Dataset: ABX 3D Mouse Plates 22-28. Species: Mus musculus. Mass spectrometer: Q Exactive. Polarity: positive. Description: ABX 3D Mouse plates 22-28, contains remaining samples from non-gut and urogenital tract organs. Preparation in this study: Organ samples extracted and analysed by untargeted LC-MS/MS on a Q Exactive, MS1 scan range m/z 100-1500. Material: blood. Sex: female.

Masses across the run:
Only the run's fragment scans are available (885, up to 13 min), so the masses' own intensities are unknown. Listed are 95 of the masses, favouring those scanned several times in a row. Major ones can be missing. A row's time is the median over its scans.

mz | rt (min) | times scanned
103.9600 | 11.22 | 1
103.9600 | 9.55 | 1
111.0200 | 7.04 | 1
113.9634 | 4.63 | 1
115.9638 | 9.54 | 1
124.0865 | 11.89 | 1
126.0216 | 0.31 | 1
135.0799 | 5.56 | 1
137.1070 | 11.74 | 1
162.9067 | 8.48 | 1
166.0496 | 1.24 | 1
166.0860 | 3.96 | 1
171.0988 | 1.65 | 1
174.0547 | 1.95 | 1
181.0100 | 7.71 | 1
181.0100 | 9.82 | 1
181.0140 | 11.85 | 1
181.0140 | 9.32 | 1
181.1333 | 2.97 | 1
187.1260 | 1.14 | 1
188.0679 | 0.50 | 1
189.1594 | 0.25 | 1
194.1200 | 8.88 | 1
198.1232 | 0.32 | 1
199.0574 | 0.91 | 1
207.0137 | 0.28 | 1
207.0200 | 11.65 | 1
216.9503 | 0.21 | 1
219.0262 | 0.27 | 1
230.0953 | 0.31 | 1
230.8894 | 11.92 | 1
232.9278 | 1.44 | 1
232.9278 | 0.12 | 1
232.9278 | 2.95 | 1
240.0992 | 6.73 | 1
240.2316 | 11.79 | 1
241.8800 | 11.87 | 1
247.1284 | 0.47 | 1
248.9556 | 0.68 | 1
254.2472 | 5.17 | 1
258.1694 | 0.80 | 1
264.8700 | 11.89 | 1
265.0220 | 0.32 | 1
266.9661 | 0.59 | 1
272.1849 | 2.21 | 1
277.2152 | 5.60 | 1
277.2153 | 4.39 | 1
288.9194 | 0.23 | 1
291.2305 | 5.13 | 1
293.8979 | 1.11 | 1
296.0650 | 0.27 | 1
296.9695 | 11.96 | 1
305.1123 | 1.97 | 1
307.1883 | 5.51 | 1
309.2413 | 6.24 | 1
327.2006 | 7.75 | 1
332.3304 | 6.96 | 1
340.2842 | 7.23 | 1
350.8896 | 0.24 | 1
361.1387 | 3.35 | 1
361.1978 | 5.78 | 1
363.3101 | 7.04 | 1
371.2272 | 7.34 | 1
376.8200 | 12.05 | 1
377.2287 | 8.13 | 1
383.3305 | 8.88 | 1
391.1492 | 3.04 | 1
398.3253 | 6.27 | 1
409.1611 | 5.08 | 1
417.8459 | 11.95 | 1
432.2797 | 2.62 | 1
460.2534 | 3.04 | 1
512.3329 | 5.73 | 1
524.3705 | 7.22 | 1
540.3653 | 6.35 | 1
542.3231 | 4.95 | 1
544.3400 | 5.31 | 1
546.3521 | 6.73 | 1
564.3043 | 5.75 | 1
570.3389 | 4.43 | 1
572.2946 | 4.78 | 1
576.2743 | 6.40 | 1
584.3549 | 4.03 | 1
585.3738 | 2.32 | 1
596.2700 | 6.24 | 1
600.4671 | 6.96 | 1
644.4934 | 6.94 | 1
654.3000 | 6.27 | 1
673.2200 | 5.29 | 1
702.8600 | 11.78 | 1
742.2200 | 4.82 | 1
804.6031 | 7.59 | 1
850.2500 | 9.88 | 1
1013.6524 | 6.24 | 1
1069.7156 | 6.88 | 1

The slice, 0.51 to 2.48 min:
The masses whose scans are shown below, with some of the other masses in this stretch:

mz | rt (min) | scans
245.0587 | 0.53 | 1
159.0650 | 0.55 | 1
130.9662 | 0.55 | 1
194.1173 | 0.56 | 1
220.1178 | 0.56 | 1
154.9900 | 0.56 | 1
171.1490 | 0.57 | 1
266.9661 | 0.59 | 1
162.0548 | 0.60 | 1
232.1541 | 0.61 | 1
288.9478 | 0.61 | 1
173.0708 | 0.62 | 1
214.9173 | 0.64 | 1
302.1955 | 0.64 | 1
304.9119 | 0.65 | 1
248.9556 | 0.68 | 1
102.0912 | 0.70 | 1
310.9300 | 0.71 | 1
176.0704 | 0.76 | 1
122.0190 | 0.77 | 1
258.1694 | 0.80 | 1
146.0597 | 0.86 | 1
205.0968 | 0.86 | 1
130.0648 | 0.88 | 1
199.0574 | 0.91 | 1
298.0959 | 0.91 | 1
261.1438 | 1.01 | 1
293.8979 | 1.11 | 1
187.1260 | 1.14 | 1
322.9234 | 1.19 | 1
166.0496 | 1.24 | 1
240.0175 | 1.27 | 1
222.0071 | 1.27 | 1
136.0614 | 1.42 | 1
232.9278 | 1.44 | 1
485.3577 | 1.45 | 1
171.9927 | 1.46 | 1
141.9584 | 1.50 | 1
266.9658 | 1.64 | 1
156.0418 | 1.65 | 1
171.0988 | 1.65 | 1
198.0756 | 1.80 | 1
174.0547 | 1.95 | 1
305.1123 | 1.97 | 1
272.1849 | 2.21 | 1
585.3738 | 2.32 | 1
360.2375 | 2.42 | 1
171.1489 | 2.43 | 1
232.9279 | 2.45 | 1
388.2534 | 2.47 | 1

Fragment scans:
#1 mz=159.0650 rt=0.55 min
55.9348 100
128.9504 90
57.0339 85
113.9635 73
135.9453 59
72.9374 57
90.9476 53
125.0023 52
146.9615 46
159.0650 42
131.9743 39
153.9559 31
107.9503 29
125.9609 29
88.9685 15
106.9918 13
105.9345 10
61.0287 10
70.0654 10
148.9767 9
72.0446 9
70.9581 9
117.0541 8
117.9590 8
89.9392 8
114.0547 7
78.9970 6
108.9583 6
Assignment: Best ion formula, uncertain: C7H11O4+. Much of the strong signal is not assigned to this ion.

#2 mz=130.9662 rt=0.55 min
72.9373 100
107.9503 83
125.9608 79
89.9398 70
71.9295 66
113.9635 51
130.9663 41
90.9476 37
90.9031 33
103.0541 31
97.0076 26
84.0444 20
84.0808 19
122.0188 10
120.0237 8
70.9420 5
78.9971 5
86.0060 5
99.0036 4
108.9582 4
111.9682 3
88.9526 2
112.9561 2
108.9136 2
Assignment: Likely iron adduct ion: FeC2H5NO2+.

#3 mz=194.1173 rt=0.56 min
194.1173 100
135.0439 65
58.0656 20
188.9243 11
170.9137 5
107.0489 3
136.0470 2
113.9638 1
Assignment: [M]+ of C11H16NO2; a weak lead is (4-carboxyphenyl)methyl-trimethylazanium, C[N+](C)(C)Cc1ccc(C(=O)O)cc1 or something close to it. Likely class: Benzene and substituted derivatives.
Ranked candidates for C11H16NO2 [M]+:
  (4-carboxyphenyl)methyl-trimethylazanium, C[N+](C)(C)Cc1ccc(C(=O)O)cc1: 0.39
  (3-carboxyphenyl)methyl-trimethylazanium, C[N+](C)(C)Cc1cccc(C(=O)O)c1: 0.03
  not listed: 0.58
Fragment ions:
  58.0656 C3H8N+ (loss of C8H8O2)
  107.0489 C7H7O+ (loss of C4H9NO)
  135.0439 C8H7O2+ (loss of C3H9N)
  194.1173 C11H16NO2+ precursor

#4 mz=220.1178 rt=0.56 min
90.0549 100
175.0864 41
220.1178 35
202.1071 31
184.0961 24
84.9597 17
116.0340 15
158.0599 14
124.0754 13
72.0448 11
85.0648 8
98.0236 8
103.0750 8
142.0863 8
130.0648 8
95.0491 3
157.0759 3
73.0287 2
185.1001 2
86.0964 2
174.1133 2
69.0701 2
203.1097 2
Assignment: C9H17NO5, seen as [M+H]+; assigned to pantothenic acid, CC(C)(CO)C(O)C(=O)NCCC(=O)O.
Ranked candidates for C9H17NO5 [M+H]+:
  pantothenic acid, CC(C)(CO)C(O)C(=O)NCCC(=O)O: 0.94
  not listed: 0.06
Fragment ions:
  72.0448 C3H6NO+ (loss of C6H12O4)
  85.0648 C5H9O+ (loss of C4H9NO4)
  90.0549 C3H8NO2+ (loss of C6H10O3)
  98.0236 C4H4NO2+
  103.0750 C5H11O2+ from *C(O)C(C)(C)CO
  116.0340 C4H6NO3+ from *C(=O)NCCC(=O)O
  124.0754 C7H10NO+
  130.0648 C9H8N+
  142.0863 C7H12NO2+ (loss of C2H6O3)
  184.0961 C9H14NO3+ (loss of 2 H2O)
  202.1071 C9H16NO4+ (loss of H2O)
  220.1178 C9H18NO5+ precursor

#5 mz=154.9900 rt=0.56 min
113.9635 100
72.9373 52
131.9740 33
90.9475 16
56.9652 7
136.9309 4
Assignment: Likely inorganic or metal-containing ion.

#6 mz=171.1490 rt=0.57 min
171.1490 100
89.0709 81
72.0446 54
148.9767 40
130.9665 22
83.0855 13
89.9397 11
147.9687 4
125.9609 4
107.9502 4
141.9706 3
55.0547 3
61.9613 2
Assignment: Tentatively 3-Cyclohexyl-1,1-dimethylurea, CN(C)C(=O)NC1CCCCC1 (C9H18N2O, [M+H]+).
Ranked candidates for C9H18N2O [M+H]+:
  3-Cyclohexyl-1,1-dimethylurea, CN(C)C(=O)NC1CCCCC1: 0.59
  not listed: 0.41
Fragment ions:
  72.0446 C3H6NO+ (loss of C6H13N)
  83.0855 C6H11+ (loss of C3H8N2O)
  89.0709 C3H9N2O+ (loss of C6H10)
  171.1490 C9H19N2O+ precursor

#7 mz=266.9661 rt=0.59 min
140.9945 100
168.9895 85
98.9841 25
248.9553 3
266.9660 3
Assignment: [M+H]+ of C3H8O10P2, probably 2,3-Bisphosphoglyceric acid, O=C(O)C(COP(=O)(O)O)OP(=O)(O)O. Likely class: Organic phosphonic acids and derivatives.
Ranked candidates for C3H8O10P2 [M+H]+:
  2,3-Bisphosphoglyceric acid, O=C(O)C(COP(=O)(O)O)OP(=O)(O)O: 0.77
  1,3-Bisphosphoglyceric acid, O=C(OP(=O)(O)O)C(O)COP(=O)(O)O: 0.09
  (1,2-dihydroxy-3-oxo-3-phosphonooxypropyl)phosphonic acid, O=C(OP(=O)(O)O)C(O)C(O)P(=O)(O)O: 0.03
  not listed: 0.11
Fragment ions:
  98.9841 H4O4P+ (loss of C3H5O6P)
  140.9945 C2H6O5P+ (loss of CH3O5P)
  168.9895 C3H6O6P+ (loss of H3PO4)
  266.9660 C3H9O10P2+ precursor

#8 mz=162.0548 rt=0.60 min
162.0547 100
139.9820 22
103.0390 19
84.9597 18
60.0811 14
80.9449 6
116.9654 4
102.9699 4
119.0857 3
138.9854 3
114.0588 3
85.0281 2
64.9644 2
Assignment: The ion is C9H8NO2+.

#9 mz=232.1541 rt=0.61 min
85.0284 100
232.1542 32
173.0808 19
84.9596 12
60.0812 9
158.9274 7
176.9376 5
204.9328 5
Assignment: acylcarnitine; CAR 4:0; C11H21NO4; [M+H]+.
Fragment ions:
  60.0812 C3H10N+ (loss of C8H12O4)
  85.0284 C4H5O2+ (loss of C7H17NO2)
  173.0808 C8H13O4+ (loss of C3H9N)
  232.1542 C11H22NO4+ precursor

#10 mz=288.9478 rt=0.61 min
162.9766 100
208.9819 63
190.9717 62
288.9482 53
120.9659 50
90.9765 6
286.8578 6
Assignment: Appears at about the same time as scan 7, and together they fit one molecule, C3H8O10P2, as [M+H]+ there and [M+Na]+ here. Tentatively 2,3-Bisphosphoglyceric acid, O=C(O)C(COP(=O)(O)O)OP(=O)(O)O (C3H8O10P2, [M+Na]+).
Ranked candidates for C3H8O10P2 [M+Na]+:
  2,3-Bisphosphoglyceric acid, O=C(O)C(COP(=O)(O)O)OP(=O)(O)O: 0.60
  1,3-Bisphosphoglyceric acid, O=C(OP(=O)(O)O)C(O)COP(=O)(O)O: 0.24
  O=C(O)C(O)COP(=O)(O)OP(=O)(O)O: 0.04
  phosphono 3-hydroxy-2-phosphonooxypropanoate, O=C(OP(=O)(O)O)C(CO)OP(=O)(O)O: 0.04
  not listed: 0.08
Fragment ions:
  162.9766 C2H5NaO5P+ (loss of CH3O5P)
  190.9717 C3H5NaO6P+ (loss of H3PO4)
  208.9819 C3H7NaO7P+ (loss of HPO3)
  288.9482 C3H8NaO10P2+ precursor

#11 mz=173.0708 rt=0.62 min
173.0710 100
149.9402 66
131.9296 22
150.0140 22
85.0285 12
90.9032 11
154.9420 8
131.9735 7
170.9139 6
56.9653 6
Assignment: Best ion formula, uncertain: C10H9N2O+. Possibly formed in the source. Much of the strong signal is not assigned to this ion.

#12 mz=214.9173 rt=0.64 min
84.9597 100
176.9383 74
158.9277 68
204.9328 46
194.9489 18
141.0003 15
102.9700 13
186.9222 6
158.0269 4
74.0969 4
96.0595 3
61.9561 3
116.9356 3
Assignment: Likely inorganic or metal-containing ion.

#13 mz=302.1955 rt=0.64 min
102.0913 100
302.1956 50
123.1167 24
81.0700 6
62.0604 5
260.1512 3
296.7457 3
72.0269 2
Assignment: Tentatively CC1(C)CC(OC(=O)CCC(=O)O)CC(C)(C)N1CCO (C15H27NO5, [M+H]+).
Ranked candidates for C15H27NO5 [M+H]+:
  CC1(C)CC(OC(=O)CCC(=O)O)CC(C)(C)N1CCO: 0.64
  CC1(C)CC(O)CC(C)(C)N1CCOC(=O)CCC(=O)O: 0.05
  CCON1C(C)(C)CC(OC(=O)CCC(=O)O)CC1(C)C: 0.04
  CC(O)N1C(C)(C)CC(OC(=O)CCC(=O)O)CC1(C)C: 0.03
  not listed: 0.24
Fragment ions:
  62.0604 C2H8NO+
  81.0700 C6H9+
  102.0913 C5H12NO+
  123.1167 C9H15+ (loss of C6H13NO5)
  302.1956 C15H28NO5+ precursor

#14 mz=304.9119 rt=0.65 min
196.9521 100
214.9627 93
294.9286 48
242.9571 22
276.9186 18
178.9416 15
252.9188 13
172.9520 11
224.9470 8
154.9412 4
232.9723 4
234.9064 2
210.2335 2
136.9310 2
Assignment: Likely inorganic or metal-containing ion.

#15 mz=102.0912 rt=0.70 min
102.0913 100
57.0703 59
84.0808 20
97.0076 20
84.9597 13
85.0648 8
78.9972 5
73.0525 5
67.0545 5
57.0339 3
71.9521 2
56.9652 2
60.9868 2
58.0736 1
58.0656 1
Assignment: The ion is C5H12NO+. Possibly formed in the source.
Fragment ions:
  57.0339 C3H5O+ (loss of C2H7N)
  57.0703 C4H9+ (loss of CH3NO)
  67.0545 C5H7+ (loss of H2O + NH3)
  84.0808 C5H10N+ (loss of H2O)
  85.0648 C5H9O+ (loss of NH3)
  102.0913 C5H12NO+ precursor

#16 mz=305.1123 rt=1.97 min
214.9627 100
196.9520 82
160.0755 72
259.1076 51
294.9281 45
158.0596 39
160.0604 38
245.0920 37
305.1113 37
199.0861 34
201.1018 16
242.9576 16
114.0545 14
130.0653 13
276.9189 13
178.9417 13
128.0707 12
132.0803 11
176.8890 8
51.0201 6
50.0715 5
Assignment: Best ion formula, uncertain: C15H17N2O5+.
Fragment ions:
  114.0545 C5H8NO2+ (loss of C10H9NO3)
  128.0707 C6H10NO2+ (loss of C9H7NO3)
  130.0653 C9H8N+ (loss of C6H9NO5)
  132.0803 C9H10N+ (loss of C6H7NO5)
  158.0596 C10H8NO+ (loss of C5H9NO4)
  160.0604 C6H10NO4+ (loss of C9H7NO)
  160.0755 C10H10NO+ (loss of C5H7NO4)
  199.0861 C12H11N2O+ (loss of C3H6O4)
  201.1018 C12H13N2O+ (loss of C3H4O4)
  245.0920 C13H13N2O3+ (loss of C2H4O2)
  259.1076 C14H15N2O3+ (loss of CH2O2)
  305.1113 C15H17N2O5+ precursor

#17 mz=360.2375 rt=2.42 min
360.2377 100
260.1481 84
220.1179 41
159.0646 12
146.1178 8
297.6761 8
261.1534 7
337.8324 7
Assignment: Ion C18H34NO6+, likely [M+H]+ of C18H33NO6; structure open. Likely class: Fatty Acyls. A better scan would help confirm this.
Ranked candidates for C18H33NO6 [M+H]+:
  COC(=O)CCC(=O)OCCOCCN1C(C)(C)CC(O)CC1(C)C (in silico): 0.11
  COC(=O)CCC(=O)OC1CC(C)(C)N(OCC(C)(C)O)C(C)(C)C1: 0.06
  not listed: 0.83
Fragment ions:
  146.1178 C7H16NO2+
  159.0646 C7H11O4+
  220.1179 C9H18NO5+ (loss of C9H16O)
  260.1481 C12H22NO5+ (loss of C6H12O)
  360.2377 C18H34NO6+ precursor

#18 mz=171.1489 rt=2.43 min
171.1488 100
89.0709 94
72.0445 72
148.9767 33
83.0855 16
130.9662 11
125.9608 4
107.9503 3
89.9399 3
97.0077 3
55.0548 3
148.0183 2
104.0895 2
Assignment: Ion C9H19N2O+, likely [M+H]+ of C9H18N2O; structure open.
Ranked candidates for C9H18N2O [M+H]+:
  3-Cyclohexyl-1,1-dimethylurea, CN(C)C(=O)NC1CCCCC1: 0.50
  not listed: 0.50
Fragment ions:
  72.0445 C3H6NO+ (loss of C6H13N)
  83.0855 C6H11+ (loss of C3H8N2O)
  89.0709 C3H9N2O+ (loss of C6H10)
  171.1488 C9H19N2O+ precursor

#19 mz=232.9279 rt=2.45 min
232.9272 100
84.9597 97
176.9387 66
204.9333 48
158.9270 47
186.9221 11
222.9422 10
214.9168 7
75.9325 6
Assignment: Likely inorganic or metal-containing ion.

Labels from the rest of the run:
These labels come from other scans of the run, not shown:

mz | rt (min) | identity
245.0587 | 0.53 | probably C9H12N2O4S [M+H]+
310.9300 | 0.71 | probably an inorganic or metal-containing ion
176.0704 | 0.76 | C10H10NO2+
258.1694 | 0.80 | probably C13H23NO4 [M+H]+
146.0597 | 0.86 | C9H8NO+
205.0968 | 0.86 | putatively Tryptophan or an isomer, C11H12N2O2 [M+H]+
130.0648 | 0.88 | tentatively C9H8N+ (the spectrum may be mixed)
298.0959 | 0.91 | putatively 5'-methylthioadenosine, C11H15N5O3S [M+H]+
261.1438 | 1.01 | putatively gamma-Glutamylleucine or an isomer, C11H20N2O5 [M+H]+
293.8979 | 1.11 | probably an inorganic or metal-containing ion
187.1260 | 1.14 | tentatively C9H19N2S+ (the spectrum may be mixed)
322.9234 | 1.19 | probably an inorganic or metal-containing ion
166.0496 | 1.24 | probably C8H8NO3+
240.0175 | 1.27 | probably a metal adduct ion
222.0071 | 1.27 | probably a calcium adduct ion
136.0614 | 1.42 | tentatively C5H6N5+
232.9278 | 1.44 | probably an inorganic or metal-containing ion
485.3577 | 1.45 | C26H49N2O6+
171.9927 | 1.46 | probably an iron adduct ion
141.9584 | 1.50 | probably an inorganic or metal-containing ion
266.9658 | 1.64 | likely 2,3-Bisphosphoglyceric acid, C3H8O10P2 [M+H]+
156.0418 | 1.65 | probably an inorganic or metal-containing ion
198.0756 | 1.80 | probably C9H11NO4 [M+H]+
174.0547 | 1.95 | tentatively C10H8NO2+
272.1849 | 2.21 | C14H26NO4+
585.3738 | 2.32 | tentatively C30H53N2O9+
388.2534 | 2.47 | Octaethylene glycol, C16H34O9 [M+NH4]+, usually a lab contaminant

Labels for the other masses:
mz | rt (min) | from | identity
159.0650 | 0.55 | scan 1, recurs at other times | tentatively C7H11O4+ (the spectrum may be mixed) (perhaps background, or a peak's tail)
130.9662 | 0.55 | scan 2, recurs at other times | probably an iron adduct ion (perhaps background, or a peak's tail)
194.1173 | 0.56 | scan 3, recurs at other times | tentatively (4-carboxyphenyl)methyl-trimethylazanium or an isomer, C11H16NO2 [M]+, usually a lab contaminant (perhaps background, or a peak's tail)
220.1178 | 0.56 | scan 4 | pantothenic acid, C9H17NO5 [M+H]+
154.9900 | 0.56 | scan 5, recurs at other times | probably an inorganic or metal-containing ion (perhaps background, or a peak's tail)
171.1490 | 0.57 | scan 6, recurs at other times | tentatively 3-Cyclohexyl-1,1-dimethylurea, C9H18N2O [M+H]+ (perhaps background, or a peak's tail)
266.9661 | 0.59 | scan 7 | likely 2,3-Bisphosphoglyceric acid, C3H8O10P2 [M+H]+
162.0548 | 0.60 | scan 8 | probably C9H8NO2+
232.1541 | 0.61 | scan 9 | CAR 4:0, C11H21NO4 [M+H]+
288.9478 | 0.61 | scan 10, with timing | probably [M+Na]+ of the molecule that gives 266.9661 (likely 2,3-Bisphosphoglyceric acid)
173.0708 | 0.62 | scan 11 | tentatively C10H9N2O+ (the spectrum may be mixed)
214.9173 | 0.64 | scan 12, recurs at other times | probably an inorganic or metal-containing ion (perhaps background, or a peak's tail)
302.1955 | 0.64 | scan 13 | tentatively CC1(C)CC(OC(=O)CCC(=O)O)CC(C)(C)N1CCO, C15H27NO5 [M+H]+, usually a lab contaminant
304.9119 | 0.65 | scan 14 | probably an inorganic or metal-containing ion
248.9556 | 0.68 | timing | probably [M+H-H2O]+ of the molecule that gives 266.9661 (likely 2,3-Bisphosphoglyceric acid)
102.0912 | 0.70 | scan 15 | C5H12NO+
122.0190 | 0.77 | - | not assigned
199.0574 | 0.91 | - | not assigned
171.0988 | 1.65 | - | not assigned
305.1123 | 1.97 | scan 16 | tentatively C15H17N2O5+
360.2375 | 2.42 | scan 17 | probably C18H33NO6 [M+H]+
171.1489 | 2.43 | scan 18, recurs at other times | probably C9H18N2O [M+H]+ (perhaps background, or a peak's tail)
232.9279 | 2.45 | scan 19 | probably an inorganic or metal-containing ion

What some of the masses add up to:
- At 0.59 min, 3 masses probably come from one molecule, likely 2,3-Bisphosphoglyceric acid (C3H8O10P2): 266.9661 [M+H]+, 288.9478 [M+Na]+ and 248.9556 [M+H-H2O]+.